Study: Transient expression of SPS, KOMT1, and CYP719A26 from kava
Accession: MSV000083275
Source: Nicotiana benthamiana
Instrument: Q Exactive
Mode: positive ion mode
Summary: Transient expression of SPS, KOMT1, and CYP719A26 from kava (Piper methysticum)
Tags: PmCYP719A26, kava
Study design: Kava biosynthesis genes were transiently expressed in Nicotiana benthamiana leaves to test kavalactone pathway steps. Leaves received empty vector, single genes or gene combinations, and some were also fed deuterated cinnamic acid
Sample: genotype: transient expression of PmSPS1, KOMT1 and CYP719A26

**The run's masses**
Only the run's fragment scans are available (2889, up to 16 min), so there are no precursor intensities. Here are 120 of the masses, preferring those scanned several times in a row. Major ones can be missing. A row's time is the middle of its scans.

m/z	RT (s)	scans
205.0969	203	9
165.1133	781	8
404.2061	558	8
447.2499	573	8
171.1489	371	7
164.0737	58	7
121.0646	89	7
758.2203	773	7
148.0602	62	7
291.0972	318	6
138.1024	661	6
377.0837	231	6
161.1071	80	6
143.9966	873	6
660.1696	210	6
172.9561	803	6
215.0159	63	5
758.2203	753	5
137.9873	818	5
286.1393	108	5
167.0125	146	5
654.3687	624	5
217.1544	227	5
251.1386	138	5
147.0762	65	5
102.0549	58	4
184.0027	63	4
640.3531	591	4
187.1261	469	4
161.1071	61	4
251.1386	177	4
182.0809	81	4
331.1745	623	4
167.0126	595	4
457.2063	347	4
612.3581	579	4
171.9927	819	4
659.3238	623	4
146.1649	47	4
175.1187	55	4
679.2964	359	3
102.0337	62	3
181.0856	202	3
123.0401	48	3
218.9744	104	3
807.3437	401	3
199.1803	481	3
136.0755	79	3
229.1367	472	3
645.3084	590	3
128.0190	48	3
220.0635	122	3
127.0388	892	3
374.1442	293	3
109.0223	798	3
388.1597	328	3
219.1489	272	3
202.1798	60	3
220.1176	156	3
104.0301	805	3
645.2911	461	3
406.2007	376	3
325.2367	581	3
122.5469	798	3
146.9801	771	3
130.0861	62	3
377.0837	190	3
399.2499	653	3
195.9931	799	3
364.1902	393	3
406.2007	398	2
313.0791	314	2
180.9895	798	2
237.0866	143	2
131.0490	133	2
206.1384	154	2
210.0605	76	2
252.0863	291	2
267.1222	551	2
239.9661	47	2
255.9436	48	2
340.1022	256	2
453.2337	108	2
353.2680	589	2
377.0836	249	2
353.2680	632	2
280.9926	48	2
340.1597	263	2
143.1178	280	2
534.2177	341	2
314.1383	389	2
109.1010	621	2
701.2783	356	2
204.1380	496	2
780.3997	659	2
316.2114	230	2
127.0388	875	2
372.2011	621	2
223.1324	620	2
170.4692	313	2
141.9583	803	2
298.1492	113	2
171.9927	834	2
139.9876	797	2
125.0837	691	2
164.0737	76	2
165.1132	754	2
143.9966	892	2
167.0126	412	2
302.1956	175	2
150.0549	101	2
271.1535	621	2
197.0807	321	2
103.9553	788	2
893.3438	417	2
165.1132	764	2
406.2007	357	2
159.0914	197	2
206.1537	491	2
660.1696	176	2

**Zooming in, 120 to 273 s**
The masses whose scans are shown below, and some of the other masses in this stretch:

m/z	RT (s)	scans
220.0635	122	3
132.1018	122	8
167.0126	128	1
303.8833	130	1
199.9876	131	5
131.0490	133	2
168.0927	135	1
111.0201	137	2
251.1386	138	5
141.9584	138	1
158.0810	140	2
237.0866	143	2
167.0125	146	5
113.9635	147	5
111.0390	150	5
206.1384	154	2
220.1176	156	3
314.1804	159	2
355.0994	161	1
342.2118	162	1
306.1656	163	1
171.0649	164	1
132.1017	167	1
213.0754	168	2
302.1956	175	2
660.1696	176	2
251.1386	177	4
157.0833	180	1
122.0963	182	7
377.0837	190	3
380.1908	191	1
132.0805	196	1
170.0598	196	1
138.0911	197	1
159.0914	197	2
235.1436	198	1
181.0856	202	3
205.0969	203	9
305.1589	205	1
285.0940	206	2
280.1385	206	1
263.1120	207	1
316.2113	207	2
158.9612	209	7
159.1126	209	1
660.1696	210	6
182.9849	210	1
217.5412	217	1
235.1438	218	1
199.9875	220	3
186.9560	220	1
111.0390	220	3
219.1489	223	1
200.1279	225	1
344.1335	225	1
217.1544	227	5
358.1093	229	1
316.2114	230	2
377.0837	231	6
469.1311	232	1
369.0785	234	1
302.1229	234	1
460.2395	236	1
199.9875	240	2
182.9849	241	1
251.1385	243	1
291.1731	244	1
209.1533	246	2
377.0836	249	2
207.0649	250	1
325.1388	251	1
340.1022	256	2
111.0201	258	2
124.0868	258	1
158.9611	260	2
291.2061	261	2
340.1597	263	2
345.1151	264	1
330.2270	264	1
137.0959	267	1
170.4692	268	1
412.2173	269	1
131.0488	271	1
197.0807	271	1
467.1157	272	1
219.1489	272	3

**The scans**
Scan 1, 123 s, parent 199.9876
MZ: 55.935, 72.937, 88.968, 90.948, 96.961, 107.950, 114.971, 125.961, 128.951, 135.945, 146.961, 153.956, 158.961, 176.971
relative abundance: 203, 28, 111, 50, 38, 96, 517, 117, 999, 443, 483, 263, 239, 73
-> Likely inorganic or metal-containing ion. Confidence 0.80.

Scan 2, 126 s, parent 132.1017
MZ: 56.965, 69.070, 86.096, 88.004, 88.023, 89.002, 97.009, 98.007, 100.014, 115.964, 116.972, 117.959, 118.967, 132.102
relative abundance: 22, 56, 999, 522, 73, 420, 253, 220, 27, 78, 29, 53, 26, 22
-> Ion C6H14NO2+, likely [M+H]+ of C6H13NO2; structure open. Much of the strong signal is not assigned to this ion.

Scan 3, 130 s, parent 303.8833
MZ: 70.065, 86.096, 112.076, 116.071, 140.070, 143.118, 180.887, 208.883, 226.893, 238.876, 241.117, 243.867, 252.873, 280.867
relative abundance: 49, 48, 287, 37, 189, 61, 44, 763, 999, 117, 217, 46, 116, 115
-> No formula scored well. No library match.

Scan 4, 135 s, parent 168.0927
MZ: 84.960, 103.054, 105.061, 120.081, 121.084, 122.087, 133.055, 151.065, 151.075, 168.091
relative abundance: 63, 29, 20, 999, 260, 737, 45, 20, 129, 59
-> Losses from the precursor: CH2O2 to 122.087. No formula scored well. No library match.

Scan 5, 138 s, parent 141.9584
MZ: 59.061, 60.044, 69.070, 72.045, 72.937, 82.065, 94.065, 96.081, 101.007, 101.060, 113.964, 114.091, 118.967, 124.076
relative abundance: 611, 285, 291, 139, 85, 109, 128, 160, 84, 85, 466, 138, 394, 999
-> Losses from the precursor: CO to 113.964. No formula scored well. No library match.

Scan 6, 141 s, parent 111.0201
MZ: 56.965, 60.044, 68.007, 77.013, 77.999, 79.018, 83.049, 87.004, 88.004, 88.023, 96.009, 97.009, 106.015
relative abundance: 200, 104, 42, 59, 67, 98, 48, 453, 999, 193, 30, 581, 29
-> No formula scored well. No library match.

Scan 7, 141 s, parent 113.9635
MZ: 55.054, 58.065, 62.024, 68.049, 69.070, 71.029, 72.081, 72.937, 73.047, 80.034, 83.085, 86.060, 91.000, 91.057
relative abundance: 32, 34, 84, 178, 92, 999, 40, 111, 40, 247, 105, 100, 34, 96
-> No formula scored well. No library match.

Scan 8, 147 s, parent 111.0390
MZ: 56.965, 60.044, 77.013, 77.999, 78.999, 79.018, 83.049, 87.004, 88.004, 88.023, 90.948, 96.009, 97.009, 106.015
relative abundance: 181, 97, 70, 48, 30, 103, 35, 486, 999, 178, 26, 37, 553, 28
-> Fragments with one fitting formula: 60.044 C2H6NO+. No formula scored well. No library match.

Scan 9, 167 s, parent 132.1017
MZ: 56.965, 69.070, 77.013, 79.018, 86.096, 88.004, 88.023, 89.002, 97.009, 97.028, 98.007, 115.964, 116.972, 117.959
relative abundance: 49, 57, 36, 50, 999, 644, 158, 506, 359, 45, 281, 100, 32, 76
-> Ion C6H14NO2+, likely [M+H]+ of C6H13NO2; structure open. Much of the strong signal is not assigned to this ion.

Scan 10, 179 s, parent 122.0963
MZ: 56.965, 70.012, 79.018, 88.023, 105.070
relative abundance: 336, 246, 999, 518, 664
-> Composition C8H12N+; not identified further. A better scan would help confirm this. Much of the strong signal is not assigned to this ion.

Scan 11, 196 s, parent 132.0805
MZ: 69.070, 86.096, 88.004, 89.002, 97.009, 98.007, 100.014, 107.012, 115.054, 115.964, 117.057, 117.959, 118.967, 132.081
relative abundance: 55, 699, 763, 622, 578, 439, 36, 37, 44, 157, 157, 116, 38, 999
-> Ion formula probably C9H10N+. May be an in-source fragment. Much of the strong signal is not assigned to this ion.

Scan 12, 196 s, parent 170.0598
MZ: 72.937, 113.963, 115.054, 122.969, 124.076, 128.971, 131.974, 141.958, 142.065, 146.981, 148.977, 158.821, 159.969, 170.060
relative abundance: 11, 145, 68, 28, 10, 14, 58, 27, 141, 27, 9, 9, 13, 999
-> Composition C11H8NO+; not identified further.

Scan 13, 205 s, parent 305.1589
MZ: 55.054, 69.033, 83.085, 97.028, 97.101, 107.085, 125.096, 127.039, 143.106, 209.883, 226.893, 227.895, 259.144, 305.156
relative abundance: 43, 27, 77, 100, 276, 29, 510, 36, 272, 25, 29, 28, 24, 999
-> Losses from the precursor: C6H10O5 to 143.106, C6H12O6 to 125.096. Ranked ion formulas (unconfirmed): C14H25O7+ 0.67. If right, neutral C14H24O7, [M+H]+. Under C14H25O7+: fragment formulas: 143.106 C8H15O2+, 127.039 C6H7O3+, 125.096 C8H13O+, 107.085 C8H11+, 97.101 C7H13+, 97.028 C5H5O2+, 83.085 C6H11+, 69.033 C4H5O+, 55.054 C4H7+. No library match.

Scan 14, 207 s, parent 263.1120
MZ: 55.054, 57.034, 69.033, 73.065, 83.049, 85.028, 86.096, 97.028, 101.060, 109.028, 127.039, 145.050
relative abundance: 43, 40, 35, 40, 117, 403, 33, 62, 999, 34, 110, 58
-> Level 3: related to the [M+H]+ ion of 4,4-dimethyl-3-[(2S,3R,4S,5S,6R)-3,4,5-trihydroxy-6-(hydroxymethyl)oxan-2-yl]oxyoxolan-2-one, CC1(C)COC(=O)C1OC1OC(CO)C(O)C(O)C1O, with -CH2O (-30.0106 Da). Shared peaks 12, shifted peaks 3. So [M+H]+ of C11H18O7. The formula is firmer than the structure.
Peak assignments:
145.050 C6H9O4+
127.039 C6H7O3+
109.028 C6H5O2+
101.060 C5H9O2+
97.028 C5H5O2+
85.028 C4H5O2+
83.049 C5H7O+
69.033 C4H5O+
57.034 C3H5O+
55.054 C4H7+

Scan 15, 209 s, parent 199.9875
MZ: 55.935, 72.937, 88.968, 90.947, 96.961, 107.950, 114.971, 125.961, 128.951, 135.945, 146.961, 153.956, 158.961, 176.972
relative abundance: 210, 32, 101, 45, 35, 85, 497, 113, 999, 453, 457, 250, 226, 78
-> Likely inorganic or metal-containing ion. Confidence 0.80.

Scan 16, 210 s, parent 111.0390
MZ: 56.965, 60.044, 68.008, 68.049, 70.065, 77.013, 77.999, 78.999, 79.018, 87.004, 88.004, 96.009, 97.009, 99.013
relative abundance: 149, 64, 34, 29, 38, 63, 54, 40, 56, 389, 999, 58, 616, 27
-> Fragments with one fitting formula: 60.044 C2H6NO+. No formula scored well. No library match.

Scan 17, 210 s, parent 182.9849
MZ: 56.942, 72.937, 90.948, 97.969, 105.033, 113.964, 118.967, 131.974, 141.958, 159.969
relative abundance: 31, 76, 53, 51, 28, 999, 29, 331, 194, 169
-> Likely inorganic or metal-containing ion. Confidence 0.80.

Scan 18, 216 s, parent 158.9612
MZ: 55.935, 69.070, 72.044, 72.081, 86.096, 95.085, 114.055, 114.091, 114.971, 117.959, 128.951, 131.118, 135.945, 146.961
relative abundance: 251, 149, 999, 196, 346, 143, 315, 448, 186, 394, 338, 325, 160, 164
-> Likely iron adduct ion: FeC3H5NO3+. A better scan would help confirm this. Confidence 0.95.

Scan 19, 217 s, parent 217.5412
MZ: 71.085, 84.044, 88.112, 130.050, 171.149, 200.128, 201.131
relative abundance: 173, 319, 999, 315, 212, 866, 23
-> No formula scored well. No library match.

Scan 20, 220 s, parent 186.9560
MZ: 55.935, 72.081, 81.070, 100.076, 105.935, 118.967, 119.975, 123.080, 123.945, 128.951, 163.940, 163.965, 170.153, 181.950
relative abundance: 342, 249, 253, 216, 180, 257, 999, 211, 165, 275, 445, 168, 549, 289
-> Likely inorganic or metal-containing ion. Confidence 0.65.

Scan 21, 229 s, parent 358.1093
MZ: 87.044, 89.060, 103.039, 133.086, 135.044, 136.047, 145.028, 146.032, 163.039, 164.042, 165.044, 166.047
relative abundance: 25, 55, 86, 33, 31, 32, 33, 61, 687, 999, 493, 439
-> Fragments with one fitting formula: 103.039 C4H7O3+, 89.060 C4H9O2+. No formula scored well. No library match.

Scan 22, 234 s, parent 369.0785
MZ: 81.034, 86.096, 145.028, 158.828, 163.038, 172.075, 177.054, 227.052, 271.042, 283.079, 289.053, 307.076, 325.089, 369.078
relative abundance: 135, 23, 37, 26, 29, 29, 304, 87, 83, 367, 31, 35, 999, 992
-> Ion C14H18NaO10+, likely [M+Na]+ of C14H18O10; structure open. Confidence 0.81.
Structure candidates for C14H18O10 [M+Na]+, most likely first:
O=C(O)CC(=O)OCC1OC(OCc2ccco2)C(O)C(O)C1O (in silico) 0.17
none of these 0.83
Peak assignments:
369.078 C14H18NaO10+ (precursor)
325.089 C13H18NaO8+ (loss of CO2)
283.079 C11H16NaO7+ (loss of C3H2O3)
271.042 C9H12NaO8+ (loss of C5H6O2)
227.052 C8H12NaO6+
177.054 C10H9O3+
81.034 C5H5O+

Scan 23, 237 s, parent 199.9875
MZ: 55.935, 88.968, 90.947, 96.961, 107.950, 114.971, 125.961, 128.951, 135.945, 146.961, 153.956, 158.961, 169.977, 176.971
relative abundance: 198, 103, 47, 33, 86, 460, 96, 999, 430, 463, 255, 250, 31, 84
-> Likely inorganic or metal-containing ion. Confidence 0.80.

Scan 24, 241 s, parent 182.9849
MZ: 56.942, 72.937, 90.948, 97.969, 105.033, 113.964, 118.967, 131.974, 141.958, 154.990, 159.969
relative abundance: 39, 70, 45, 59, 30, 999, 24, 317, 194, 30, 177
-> Likely inorganic or metal-containing ion. Confidence 0.80.

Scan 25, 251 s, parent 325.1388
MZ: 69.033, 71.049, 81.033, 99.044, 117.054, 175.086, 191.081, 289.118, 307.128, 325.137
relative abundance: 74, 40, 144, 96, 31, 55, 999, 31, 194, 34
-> [M+H]+ of C15H20N2O6, probably Quinoxalinedione + 2Methyl +, Cc1cc2[nH]c(=O)c(=O)n(CC(O)C(O)C(O)CO)c2cc1C. Confidence 0.84.
Structure candidates for C15H20N2O6 [M+H]+, most likely first:
Quinoxalinedione + 2Methyl +, Cc1cc2[nH]c(=O)c(=O)n(CC(O)C(O)C(O)CO)c2cc1C 0.84
none of these 0.16
Peak assignments:
325.137 C15H21N2O6+ (precursor)
307.128 C15H19N2O5+ (loss of H2O)
191.081 C10H11N2O2+ from *n1c(=O)c(=O)[nH]c2cc(C)c(C)cc21
175.086 C10H11N2O+
99.044 C5H7O2+
81.033 C5H5O+
71.049 C4H7O+
69.033 C4H5O+

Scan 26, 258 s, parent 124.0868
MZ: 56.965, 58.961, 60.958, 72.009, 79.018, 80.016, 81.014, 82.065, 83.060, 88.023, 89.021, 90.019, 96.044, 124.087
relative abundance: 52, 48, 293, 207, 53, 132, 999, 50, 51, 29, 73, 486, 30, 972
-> Ion formula probably C6H10N3+. Much of the strong signal is not assigned to this ion.

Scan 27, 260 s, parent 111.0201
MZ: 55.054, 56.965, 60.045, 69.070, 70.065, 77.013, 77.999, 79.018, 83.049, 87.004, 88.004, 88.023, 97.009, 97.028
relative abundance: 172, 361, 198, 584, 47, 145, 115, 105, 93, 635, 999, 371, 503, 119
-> No formula scored well. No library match.

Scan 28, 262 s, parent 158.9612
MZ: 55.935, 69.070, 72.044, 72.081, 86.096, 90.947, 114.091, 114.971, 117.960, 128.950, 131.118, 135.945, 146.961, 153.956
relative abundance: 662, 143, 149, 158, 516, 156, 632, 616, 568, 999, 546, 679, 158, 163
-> Likely iron adduct ion: FeC3H5NO3+. Confidence 0.97.

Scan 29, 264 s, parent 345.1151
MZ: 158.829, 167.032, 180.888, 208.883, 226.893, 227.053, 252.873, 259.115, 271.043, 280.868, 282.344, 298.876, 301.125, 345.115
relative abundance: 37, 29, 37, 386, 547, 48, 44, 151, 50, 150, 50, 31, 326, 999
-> Composition C13H22NaO9+; not identified further. A better scan would help confirm this.

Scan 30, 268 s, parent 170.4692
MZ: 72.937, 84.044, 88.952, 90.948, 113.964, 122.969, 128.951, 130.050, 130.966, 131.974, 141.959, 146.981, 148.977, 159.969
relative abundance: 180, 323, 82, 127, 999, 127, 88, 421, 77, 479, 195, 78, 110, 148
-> No formula scored well. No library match.

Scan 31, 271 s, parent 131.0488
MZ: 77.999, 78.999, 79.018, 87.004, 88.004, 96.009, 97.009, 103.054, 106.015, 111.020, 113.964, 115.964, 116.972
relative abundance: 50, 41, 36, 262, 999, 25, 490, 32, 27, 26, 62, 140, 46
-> Composition C9H7O+; not identified further. A better scan would help confirm this. Much of the strong signal is not assigned to this ion.

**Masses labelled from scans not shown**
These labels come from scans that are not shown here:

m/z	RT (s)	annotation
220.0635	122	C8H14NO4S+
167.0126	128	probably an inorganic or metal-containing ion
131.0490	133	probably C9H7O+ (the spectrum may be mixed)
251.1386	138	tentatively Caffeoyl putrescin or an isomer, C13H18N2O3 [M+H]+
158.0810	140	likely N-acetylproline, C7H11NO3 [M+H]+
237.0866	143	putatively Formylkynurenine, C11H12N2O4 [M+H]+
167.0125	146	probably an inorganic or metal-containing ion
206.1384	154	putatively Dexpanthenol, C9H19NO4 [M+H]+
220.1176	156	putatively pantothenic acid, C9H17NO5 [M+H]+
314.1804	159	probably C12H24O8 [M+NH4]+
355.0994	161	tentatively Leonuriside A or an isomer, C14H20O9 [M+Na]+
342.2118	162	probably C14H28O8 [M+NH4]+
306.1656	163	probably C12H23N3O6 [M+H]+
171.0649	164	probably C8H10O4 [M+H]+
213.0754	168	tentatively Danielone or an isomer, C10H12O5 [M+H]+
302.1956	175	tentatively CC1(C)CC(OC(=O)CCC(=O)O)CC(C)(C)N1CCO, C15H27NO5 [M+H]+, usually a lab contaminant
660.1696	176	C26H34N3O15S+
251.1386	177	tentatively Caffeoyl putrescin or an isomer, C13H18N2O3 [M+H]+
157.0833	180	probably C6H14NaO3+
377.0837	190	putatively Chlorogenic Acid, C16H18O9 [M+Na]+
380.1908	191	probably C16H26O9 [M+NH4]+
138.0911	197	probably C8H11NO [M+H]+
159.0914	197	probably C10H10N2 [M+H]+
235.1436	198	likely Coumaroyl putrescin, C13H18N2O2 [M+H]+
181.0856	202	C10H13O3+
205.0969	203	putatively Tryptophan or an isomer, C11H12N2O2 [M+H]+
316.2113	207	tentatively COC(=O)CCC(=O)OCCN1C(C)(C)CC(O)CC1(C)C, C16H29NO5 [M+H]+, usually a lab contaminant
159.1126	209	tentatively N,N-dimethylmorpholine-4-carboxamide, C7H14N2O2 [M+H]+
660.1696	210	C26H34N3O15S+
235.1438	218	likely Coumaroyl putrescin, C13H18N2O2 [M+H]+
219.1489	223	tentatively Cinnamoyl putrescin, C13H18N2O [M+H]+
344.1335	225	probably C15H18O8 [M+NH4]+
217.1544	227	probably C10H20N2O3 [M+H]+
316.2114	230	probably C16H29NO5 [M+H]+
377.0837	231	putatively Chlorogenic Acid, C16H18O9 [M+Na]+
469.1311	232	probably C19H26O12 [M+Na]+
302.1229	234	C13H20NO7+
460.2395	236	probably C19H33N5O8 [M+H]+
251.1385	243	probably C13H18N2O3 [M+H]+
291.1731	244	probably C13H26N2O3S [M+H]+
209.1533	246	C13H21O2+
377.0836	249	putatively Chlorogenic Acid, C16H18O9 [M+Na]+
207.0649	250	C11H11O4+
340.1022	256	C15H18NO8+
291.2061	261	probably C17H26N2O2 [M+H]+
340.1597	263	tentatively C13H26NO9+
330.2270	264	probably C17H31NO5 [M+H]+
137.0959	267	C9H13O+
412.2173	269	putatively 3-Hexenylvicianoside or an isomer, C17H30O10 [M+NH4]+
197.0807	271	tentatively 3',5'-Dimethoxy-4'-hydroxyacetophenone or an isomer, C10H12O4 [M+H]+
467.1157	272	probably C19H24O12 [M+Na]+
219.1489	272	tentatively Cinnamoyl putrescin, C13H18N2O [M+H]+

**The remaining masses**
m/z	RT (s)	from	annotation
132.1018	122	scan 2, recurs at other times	probably C6H13NO2 [M+H]+ (the spectrum may be mixed) (perhaps background, or a peak's tail)
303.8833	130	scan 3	unassigned
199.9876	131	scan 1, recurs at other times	probably an inorganic or metal-containing ion (perhaps background, or a peak's tail)
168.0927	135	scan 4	unassigned
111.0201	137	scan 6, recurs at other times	unassigned (perhaps background, or a peak's tail)
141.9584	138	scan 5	unassigned
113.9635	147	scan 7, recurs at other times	unassigned (perhaps background, or a peak's tail)
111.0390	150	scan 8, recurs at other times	unassigned (perhaps background, or a peak's tail)
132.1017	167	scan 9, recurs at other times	probably C6H13NO2 [M+H]+ (the spectrum may be mixed) (perhaps background, or a peak's tail)
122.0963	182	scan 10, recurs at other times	probably C8H12N+ (the spectrum may be mixed) (perhaps background, or a peak's tail)
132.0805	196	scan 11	tentatively C9H10N+ (the spectrum may be mixed)
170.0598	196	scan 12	probably C11H8NO+
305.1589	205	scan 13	unassigned
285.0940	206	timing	probably [M+Na]+ of the molecule that gives 263.1120 (C11H18O7)
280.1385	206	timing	probably [M+NH4]+ of the molecule that gives 263.1120 (C11H18O7)
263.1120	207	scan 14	probably C11H18O7 [M+H]+
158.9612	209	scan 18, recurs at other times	probably an iron adduct ion (perhaps background, or a peak's tail)
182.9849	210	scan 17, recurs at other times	probably an inorganic or metal-containing ion (perhaps background, or a peak's tail)
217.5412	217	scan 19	unassigned
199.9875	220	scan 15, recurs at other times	probably an inorganic or metal-containing ion (perhaps background, or a peak's tail)
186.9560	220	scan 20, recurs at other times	probably an inorganic or metal-containing ion (perhaps background, or a peak's tail)
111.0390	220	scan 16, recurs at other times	unassigned (perhaps background, or a peak's tail)
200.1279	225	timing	probably [M+H-NH3]+ of the molecule that gives 217.1544 (C10H20N2O3)
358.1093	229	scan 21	unassigned
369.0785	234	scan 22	probably C14H18O10 [M+Na]+
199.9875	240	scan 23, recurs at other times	probably an inorganic or metal-containing ion (perhaps background, or a peak's tail)
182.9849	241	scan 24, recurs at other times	probably an inorganic or metal-containing ion (perhaps background, or a peak's tail)
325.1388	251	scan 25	likely Quinoxalinedione + 2Methyl +, C15H20N2O6 [M+H]+
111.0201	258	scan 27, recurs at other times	unassigned (perhaps background, or a peak's tail)
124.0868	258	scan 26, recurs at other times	tentatively C6H10N3+ (the spectrum may be mixed) (perhaps background, or a peak's tail)
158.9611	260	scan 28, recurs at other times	probably an iron adduct ion (perhaps background, or a peak's tail)
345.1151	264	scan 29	probably C13H22NaO9+
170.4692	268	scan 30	unassigned
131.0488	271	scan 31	probably C9H7O+ (the spectrum may be mixed)

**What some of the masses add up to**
- At 207 s, 3 masses probably come from one molecule, C11H18O7: 263.1120 [M+H]+, 285.0940 [M+Na]+ and 280.1385 [M+NH4]+.
- At 227 s, 2 masses probably come from one molecule, C10H20N2O3: 217.1544 [M+H]+ and 200.1279 [M+H-NH3]+.